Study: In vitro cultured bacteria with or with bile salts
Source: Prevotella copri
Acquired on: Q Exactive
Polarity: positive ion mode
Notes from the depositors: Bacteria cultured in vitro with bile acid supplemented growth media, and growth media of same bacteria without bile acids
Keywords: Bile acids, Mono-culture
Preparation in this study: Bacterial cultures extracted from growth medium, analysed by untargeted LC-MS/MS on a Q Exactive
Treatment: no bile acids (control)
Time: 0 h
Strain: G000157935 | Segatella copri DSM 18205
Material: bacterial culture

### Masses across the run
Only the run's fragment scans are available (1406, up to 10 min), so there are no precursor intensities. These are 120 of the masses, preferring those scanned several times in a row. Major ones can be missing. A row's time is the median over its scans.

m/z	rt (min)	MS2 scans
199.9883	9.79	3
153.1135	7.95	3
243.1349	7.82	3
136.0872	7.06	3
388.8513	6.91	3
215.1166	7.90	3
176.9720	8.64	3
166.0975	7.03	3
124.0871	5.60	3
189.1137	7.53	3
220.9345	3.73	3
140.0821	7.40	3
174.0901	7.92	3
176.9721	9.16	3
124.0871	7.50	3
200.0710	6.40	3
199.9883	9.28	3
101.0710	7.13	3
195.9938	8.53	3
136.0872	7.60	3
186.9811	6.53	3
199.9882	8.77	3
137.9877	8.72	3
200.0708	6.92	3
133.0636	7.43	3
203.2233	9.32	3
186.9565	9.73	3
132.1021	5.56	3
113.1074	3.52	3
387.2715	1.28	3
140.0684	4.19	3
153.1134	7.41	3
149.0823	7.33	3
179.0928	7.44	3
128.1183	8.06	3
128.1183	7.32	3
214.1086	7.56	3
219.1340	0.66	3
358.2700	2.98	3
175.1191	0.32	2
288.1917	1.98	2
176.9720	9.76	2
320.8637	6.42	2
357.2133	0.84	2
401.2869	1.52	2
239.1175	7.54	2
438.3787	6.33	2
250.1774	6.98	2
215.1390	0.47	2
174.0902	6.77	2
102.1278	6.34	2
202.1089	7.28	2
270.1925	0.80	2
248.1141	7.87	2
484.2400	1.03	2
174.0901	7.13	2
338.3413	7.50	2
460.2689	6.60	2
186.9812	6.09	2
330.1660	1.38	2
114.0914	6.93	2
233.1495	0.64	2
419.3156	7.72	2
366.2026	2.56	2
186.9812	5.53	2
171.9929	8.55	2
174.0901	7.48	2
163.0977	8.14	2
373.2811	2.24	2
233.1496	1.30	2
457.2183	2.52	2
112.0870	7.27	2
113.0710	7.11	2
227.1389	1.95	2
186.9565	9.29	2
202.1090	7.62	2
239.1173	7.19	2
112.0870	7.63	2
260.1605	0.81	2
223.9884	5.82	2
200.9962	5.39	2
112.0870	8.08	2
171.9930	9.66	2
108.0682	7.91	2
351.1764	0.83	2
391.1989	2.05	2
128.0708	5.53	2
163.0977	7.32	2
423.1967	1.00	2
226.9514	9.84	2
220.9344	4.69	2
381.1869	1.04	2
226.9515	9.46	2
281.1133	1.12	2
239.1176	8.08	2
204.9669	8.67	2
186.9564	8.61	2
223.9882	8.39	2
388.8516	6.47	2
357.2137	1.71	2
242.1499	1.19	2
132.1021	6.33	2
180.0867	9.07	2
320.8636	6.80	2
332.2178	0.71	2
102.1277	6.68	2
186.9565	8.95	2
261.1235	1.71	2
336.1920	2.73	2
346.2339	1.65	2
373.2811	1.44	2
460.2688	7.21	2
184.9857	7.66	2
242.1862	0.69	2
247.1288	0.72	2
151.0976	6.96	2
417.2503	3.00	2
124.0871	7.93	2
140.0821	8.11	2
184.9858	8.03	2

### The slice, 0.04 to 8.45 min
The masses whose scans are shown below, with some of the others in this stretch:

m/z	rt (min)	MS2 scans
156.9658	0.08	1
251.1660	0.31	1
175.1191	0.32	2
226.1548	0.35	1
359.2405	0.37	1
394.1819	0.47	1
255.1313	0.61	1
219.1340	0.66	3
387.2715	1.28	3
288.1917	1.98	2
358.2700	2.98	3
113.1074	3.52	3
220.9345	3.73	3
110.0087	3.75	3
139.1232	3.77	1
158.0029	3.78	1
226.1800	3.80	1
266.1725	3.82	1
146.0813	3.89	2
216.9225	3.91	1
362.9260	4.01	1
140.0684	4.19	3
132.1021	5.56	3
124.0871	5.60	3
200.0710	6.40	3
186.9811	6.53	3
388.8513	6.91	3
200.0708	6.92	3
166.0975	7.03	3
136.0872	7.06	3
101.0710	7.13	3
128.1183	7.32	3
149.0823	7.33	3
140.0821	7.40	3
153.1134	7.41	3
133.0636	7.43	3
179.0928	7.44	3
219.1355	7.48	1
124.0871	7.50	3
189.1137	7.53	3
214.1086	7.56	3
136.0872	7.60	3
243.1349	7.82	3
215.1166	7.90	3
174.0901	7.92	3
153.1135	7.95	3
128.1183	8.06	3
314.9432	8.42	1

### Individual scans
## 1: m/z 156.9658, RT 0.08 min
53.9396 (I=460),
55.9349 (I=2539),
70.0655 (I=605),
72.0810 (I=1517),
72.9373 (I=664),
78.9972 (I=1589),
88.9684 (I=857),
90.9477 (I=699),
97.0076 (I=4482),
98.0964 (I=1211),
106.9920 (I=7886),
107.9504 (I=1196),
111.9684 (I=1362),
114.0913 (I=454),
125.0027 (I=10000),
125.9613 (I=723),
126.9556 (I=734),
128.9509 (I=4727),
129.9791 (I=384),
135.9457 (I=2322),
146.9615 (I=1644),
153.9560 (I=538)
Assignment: Reads as inorganic or metal-containing ion.

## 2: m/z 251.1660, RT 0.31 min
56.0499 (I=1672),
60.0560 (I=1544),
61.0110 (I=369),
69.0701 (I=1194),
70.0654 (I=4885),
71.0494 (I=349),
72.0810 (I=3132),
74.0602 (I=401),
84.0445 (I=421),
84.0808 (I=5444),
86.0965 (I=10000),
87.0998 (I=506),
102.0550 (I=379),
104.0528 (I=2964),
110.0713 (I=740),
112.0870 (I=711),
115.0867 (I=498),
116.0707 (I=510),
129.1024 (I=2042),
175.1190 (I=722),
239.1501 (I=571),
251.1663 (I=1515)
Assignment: Small ions: 69.0701 C5H9+.

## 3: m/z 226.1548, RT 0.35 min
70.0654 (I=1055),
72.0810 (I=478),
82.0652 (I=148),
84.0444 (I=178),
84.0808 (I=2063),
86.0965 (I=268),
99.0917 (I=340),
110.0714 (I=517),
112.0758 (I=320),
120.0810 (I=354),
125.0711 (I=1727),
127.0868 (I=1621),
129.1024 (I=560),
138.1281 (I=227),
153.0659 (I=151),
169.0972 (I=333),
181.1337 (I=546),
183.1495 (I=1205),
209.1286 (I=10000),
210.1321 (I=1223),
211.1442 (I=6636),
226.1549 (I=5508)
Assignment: The ion is C11H20N3O2+.
Assigned peaks:
  226.1549 C11H20N3O2+ precursor
  209.1286 C11H17N2O2+ (NH3 lost)
  183.1495 C10H19N2O+ (HNCO lost)
  181.1337 C10H17N2O+ (CH3NO lost)
  129.1024 C6H13N2O+ (C5H7NO lost)
  127.0868 C6H11N2O+ (C5H9NO lost)
  125.0711 C6H9N2O+
  110.0714 C5H8N3+
  84.0808 C5H10N+
  72.0810 C4H10N+
  70.0654 C4H8N+
Structure candidates for C11H19N3O2 [M+H]+, most likely first:
  NCCCCC1NC(=O)C2CCCN2C1=O: 0.17
  none of these: 0.83

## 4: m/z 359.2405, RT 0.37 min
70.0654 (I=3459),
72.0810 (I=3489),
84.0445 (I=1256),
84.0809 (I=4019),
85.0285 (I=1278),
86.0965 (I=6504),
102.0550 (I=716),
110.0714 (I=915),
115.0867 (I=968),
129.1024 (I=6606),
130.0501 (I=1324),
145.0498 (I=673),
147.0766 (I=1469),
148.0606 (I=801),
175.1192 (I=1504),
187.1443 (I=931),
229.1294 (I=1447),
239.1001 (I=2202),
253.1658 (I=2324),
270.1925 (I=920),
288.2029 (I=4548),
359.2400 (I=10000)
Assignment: Likely formula C15H30N6O4 ([M+H]+, ion C15H31N6O4+).
Assigned peaks:
  359.2400 C15H31N6O4+ precursor
  288.2029 C12H26N5O3+ (C3H5NO lost)
  270.1925 C12H24N5O2+ (C3H7NO2 lost)
  253.1658 C12H21N4O2+
  229.1294 C9H17N4O3+
  187.1443 C9H19N2O2+
  175.1192 C6H15N4O2+
  148.0606 C5H10NO4+
  147.0766 C5H11N2O3+
  145.0498 C6H9O4+
  130.0501 C5H8NO3+
  129.1024 C6H13N2O+
  115.0867 C5H11N2O+
  110.0714 C5H8N3+
  102.0550 C4H8NO2+
  86.0965 C5H12N+
  85.0285 C4H5O2+
  84.0809 C5H10N+
  84.0445 C4H6NO+
  72.0810 C4H10N+
  70.0654 C4H8N+

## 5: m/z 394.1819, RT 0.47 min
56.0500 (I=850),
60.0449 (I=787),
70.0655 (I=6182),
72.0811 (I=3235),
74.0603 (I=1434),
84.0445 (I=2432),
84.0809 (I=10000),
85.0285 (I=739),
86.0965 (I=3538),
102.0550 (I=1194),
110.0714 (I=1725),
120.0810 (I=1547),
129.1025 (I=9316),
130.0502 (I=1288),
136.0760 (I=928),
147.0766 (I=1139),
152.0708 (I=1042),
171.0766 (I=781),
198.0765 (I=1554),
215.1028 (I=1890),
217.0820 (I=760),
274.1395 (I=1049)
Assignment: The ion is C15H28N3O9+. This ion alone may not settle the call.
Assigned peaks:
  274.1395 C11H20N3O5+
  217.0820 C8H13N2O5+
  215.1028 C9H15N2O4+
  198.0765 C9H12NO4+
  171.0766 C7H11N2O3+
  152.0708 C8H10NO2+
  147.0766 C5H11N2O3+
  136.0760 C8H10NO+
  130.0502 C5H8NO3+
  129.1025 C6H13N2O+
  120.0810 C8H10N+
  110.0714 C5H8N3+
  102.0550 C4H8NO2+
  86.0965 C5H12N+
  85.0285 C4H5O2+
  84.0809 C5H10N+
  84.0445 C4H6NO+
  74.0603 C3H8NO+
  72.0811 C4H10N+
  70.0655 C4H8N+
  60.0449 C2H6NO+
  56.0500 C3H6N+

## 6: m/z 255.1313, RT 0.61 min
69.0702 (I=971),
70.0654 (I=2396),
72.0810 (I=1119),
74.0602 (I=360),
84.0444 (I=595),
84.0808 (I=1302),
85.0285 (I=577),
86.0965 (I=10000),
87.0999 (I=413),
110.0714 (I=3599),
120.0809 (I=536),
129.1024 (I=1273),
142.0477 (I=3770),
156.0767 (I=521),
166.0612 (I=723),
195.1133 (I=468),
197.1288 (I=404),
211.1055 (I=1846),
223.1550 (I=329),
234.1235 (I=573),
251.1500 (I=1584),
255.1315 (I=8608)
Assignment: Likely formula C10H20N2O4 ([M+Na]+, ion C10H20N2NaO4+). This ion alone may not settle the call.
Assigned peaks:
  255.1315 C10H20N2NaO4+ precursor
  211.1055 C8H16N2NaO3+ (C2H4O lost)
  197.1288 C10H17N2O2+
  195.1133 C10H15N2O2+
  142.0477 C4H9NNaO3+
  129.1024 C6H13N2O+
  120.0809 C8H10N+
  86.0965 C5H12N+
  85.0285 C4H5O2+
  84.0808 C5H10N+
  84.0444 C4H6NO+
  72.0810 C4H10N+
  70.0654 C4H8N+
  69.0702 C5H9+

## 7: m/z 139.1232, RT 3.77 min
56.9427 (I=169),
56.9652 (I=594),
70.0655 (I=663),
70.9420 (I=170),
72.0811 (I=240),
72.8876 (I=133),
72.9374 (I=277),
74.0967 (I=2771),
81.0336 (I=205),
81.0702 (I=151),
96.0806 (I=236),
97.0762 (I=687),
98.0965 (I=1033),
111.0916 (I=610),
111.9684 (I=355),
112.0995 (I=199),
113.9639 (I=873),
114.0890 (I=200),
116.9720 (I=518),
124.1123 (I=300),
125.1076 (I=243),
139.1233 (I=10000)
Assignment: Best ion formula, uncertain: C8H15N2+. The call may need more than this one scan.
Assigned peaks:
  139.1233 C8H15N2+ precursor
  125.1076 C7H13N2+ (CH2 lost)
  111.0916 C6H11N2+ (C2H4 lost)
  98.0965 C6H12N+ (C2H3N lost)
  97.0762 C5H9N2+ (C3H6 lost)
  96.0806 C6H10N+ (C2H5N lost)
  81.0702 C6H9+ (C2H6N2 lost)
  74.0967 C4H12N+ (C4H3N lost)
  72.0811 C4H10N+ (C4H5N lost)
  70.0655 C4H8N+ (C4H7N lost)

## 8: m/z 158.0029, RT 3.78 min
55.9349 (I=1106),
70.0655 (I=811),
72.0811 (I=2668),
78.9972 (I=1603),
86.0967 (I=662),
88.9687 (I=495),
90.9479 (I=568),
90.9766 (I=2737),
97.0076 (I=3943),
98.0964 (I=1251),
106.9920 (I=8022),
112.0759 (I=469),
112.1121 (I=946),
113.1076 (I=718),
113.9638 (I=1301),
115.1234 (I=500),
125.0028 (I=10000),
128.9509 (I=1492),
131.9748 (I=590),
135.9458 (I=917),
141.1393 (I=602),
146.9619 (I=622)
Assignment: Not annotated.

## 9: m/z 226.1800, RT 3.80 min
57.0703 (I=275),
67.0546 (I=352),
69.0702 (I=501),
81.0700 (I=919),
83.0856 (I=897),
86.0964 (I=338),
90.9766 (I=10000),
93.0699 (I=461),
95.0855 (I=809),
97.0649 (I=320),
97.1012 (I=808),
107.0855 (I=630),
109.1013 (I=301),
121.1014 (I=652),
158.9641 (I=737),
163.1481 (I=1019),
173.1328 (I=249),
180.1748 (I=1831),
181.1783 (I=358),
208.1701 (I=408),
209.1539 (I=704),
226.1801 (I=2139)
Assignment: Best ion formula, uncertain: C13H24NO2+. Much of the strong signal is not assigned to this ion.

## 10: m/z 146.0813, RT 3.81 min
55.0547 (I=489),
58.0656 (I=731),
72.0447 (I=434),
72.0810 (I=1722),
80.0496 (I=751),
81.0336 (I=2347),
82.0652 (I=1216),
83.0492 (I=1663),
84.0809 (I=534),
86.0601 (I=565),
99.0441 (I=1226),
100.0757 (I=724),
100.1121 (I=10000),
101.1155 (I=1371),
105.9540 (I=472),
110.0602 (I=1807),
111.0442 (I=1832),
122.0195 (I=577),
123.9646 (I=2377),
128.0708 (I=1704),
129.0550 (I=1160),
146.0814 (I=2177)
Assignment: Best ion formula, uncertain: C6H12NO3+.
Assigned peaks:
  146.0814 C6H12NO3+ precursor
  129.0550 C6H9O3+ (NH3 lost)
  128.0708 C6H10NO2+ (H2O lost)
  111.0442 C6H7O2+ (H2O + NH3 lost)
  110.0602 C6H8NO+ (2 H2O lost)
  100.0757 C5H10NO+ (CH2O2 lost)
  99.0441 C5H7O2+ (CH5NO lost)
  86.0601 C4H8NO+ (C2H4O2 lost)
  84.0809 C5H10N+ (CH2O3 lost)
  83.0492 C5H7O+ (CH5NO2 lost)
  82.0652 C5H8N+ (CH2O2 + H2O lost)
  81.0336 C5H5O+
  80.0496 C5H6N+
  72.0810 C4H10N+ (C2H2O3 lost)
  72.0447 C3H6NO+ (C3H6O2 lost)
  58.0656 C3H8N+ (C3H4O3 lost)
  55.0547 C4H7+ (C2H5NO3 lost)

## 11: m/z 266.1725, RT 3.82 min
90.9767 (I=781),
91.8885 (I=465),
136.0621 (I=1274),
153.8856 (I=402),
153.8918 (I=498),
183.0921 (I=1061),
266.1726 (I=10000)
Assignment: The ion is C13H25NNaO3+. This ion alone may not settle the call.

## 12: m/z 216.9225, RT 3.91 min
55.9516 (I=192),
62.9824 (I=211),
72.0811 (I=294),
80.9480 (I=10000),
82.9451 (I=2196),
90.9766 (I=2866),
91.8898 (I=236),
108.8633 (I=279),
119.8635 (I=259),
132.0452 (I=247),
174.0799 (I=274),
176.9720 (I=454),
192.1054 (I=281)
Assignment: Probably not a sample metabolite as such: salt cluster ion, C2O2ClF3Na3+.

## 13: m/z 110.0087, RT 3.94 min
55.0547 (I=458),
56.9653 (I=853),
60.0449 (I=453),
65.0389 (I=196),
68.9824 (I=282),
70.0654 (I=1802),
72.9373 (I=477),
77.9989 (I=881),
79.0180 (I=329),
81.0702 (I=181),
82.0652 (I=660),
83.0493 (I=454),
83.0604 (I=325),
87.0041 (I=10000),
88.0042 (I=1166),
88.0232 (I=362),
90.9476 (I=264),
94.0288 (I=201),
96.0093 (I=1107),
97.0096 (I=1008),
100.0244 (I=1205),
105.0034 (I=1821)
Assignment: Probably not a sample metabolite as such: magnesium adduct ion, MgC3H4NO2+.

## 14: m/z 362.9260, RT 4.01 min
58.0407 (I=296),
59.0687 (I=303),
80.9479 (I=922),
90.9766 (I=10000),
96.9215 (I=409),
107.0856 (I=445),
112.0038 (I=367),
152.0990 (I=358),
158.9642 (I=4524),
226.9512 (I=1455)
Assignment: Reads as salt cluster ion.

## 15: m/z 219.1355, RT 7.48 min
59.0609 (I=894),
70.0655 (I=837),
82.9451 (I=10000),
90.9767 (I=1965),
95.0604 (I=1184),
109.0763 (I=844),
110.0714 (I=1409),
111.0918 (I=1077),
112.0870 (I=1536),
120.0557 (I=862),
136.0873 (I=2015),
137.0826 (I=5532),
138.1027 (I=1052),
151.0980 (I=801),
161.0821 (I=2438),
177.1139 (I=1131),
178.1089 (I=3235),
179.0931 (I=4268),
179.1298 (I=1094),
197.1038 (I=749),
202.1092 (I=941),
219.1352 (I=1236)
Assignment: The ion is C10H15N6+. This ion alone may not settle the call.
Assigned peaks:
  219.1352 C10H15N6+ precursor
  202.1092 C10H12N5+ (NH3 lost)
  179.1298 C9H15N4+ (CN2 lost)
  178.1089 C8H12N5+ (C2H3N lost)
  161.0821 C8H9N4+ (C2H6N2 lost)
  151.0980 C7H11N4+ (C3H4N2 lost)
  138.1027 C7H12N3+ (C3H3N3 lost)
  137.0826 C6H9N4+ (C4H6N2 lost)
  136.0873 C7H10N3+ (C3H5N3 lost)
  120.0557 C6H6N3+ (C4H9N3 lost)
  112.0870 C5H10N3+
  111.0918 C6H11N2+
  110.0714 C5H8N3+
  109.0763 C6H9N2+
  95.0604 C5H7N2+
  70.0655 C4H8N+
  59.0609 C2H7N2+

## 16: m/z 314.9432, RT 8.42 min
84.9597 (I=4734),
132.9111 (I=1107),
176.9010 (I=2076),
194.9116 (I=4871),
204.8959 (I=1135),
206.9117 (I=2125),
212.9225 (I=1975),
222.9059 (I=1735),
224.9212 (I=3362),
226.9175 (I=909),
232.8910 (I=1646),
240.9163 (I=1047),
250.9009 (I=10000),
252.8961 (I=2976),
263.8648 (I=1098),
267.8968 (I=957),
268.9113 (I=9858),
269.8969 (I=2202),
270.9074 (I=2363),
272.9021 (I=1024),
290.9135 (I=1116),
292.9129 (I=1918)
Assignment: Reads as inorganic or metal-containing ion.

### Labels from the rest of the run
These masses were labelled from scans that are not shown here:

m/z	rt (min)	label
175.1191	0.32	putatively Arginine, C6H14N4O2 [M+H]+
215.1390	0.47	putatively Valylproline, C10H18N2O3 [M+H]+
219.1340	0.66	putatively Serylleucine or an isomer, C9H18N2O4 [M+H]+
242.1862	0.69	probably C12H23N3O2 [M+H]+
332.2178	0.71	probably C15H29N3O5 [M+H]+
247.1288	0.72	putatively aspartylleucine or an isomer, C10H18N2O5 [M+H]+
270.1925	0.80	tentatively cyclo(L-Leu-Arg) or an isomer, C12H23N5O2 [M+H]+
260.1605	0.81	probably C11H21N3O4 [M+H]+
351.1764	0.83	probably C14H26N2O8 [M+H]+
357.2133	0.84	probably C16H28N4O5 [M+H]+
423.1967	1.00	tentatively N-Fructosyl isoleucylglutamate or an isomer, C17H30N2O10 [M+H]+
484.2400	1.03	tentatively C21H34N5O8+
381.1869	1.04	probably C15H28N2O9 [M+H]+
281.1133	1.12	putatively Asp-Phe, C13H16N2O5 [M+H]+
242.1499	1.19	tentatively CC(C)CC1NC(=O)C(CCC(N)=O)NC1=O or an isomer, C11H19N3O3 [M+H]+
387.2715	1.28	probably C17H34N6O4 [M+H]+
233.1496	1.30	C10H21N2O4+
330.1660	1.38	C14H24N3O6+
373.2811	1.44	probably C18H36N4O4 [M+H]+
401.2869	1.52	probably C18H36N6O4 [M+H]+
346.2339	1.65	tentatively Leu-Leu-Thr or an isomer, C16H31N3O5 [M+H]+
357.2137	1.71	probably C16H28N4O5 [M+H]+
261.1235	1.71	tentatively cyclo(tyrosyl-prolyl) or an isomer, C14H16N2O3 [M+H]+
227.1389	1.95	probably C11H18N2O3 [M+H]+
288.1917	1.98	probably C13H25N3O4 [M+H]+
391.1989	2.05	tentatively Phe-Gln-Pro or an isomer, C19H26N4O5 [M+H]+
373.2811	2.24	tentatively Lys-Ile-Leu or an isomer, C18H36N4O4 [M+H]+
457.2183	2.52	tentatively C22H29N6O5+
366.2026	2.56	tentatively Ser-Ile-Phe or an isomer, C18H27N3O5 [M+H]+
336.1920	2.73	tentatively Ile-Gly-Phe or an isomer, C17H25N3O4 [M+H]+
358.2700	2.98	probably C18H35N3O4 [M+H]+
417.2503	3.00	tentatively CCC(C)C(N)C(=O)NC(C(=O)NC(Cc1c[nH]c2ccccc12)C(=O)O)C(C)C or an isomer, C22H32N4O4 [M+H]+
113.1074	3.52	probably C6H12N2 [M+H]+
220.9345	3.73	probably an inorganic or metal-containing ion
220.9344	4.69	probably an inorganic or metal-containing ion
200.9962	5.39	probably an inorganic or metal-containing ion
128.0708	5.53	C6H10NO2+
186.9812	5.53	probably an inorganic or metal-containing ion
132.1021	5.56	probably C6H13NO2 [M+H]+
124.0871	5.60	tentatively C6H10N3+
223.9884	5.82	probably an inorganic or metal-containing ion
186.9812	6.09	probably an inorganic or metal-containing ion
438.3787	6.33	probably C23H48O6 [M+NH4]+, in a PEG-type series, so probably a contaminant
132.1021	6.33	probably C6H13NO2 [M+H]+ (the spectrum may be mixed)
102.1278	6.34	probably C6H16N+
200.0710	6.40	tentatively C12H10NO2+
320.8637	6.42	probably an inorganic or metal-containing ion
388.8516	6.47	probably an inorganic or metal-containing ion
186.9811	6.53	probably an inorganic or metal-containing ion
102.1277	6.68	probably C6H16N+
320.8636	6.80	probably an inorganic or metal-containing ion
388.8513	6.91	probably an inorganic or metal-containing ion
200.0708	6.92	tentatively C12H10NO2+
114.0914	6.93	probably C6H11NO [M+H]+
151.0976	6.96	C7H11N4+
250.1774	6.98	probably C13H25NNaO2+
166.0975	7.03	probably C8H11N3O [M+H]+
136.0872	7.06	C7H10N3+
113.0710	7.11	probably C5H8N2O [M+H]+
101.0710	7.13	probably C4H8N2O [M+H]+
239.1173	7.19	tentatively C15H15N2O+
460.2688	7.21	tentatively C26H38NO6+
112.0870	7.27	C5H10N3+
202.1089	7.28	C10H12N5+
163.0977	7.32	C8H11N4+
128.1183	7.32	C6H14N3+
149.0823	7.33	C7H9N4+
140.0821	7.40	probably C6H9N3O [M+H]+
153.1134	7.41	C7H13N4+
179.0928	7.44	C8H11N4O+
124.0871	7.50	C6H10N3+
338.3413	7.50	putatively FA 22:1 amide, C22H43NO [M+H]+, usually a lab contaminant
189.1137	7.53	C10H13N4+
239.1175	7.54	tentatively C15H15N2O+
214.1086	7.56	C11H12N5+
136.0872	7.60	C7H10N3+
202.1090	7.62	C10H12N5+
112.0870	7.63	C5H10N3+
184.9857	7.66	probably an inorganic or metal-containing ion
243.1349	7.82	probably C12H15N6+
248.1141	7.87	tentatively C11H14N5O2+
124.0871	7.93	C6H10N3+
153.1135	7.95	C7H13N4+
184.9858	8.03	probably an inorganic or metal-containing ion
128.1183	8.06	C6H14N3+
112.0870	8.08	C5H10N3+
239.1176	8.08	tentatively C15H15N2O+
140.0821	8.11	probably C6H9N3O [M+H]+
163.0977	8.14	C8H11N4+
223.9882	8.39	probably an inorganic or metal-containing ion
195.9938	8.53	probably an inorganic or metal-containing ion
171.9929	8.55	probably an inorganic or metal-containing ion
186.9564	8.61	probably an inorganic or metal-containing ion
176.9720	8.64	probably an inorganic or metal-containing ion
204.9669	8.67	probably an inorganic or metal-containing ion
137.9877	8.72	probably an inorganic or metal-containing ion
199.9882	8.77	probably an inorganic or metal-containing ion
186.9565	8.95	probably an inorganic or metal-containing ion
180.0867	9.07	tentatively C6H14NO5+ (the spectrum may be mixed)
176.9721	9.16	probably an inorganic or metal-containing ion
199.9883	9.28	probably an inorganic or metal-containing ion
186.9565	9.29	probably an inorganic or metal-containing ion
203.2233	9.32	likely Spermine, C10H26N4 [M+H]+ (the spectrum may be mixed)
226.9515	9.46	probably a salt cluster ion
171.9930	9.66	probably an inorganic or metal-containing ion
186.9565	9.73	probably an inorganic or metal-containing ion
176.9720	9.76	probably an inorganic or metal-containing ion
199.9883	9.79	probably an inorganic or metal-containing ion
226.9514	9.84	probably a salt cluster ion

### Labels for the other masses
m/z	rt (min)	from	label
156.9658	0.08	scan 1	probably an inorganic or metal-containing ion
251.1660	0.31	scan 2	unknown
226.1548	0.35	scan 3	C11H20N3O2+
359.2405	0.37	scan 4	probably C15H30N6O4 [M+H]+
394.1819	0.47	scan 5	probably C15H28N3O9+
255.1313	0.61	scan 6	probably C10H20N2O4 [M+Na]+
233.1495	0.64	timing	probably [M+H]+ of the molecule that gives 255.1313 (C10H20N2O4)
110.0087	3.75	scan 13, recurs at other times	probably a magnesium adduct ion (perhaps background, or a peak's tail)
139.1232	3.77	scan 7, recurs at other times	tentatively C8H15N2+ (perhaps background, or a peak's tail)
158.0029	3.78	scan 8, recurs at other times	unknown (perhaps background, or a peak's tail)
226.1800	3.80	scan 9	tentatively C13H24NO2+ (the spectrum may be mixed)
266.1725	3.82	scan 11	probably C13H25NNaO3+
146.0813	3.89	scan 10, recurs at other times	tentatively C6H12NO3+ (perhaps background, or a peak's tail)
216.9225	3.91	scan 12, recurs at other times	probably a salt cluster ion (perhaps background, or a peak's tail)
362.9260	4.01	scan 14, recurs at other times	probably a salt cluster ion (perhaps background, or a peak's tail)
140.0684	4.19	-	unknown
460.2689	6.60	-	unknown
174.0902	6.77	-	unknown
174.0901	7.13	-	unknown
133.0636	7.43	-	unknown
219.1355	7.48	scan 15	probably C10H15N6+
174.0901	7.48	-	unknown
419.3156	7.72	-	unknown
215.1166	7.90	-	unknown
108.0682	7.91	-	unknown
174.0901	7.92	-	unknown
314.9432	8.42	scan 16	probably an inorganic or metal-containing ion

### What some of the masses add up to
- At 0.61 min, 2 masses probably come from one molecule, C10H20N2O4: 255.1313 [M+Na]+ and 233.1495 [M+H]+.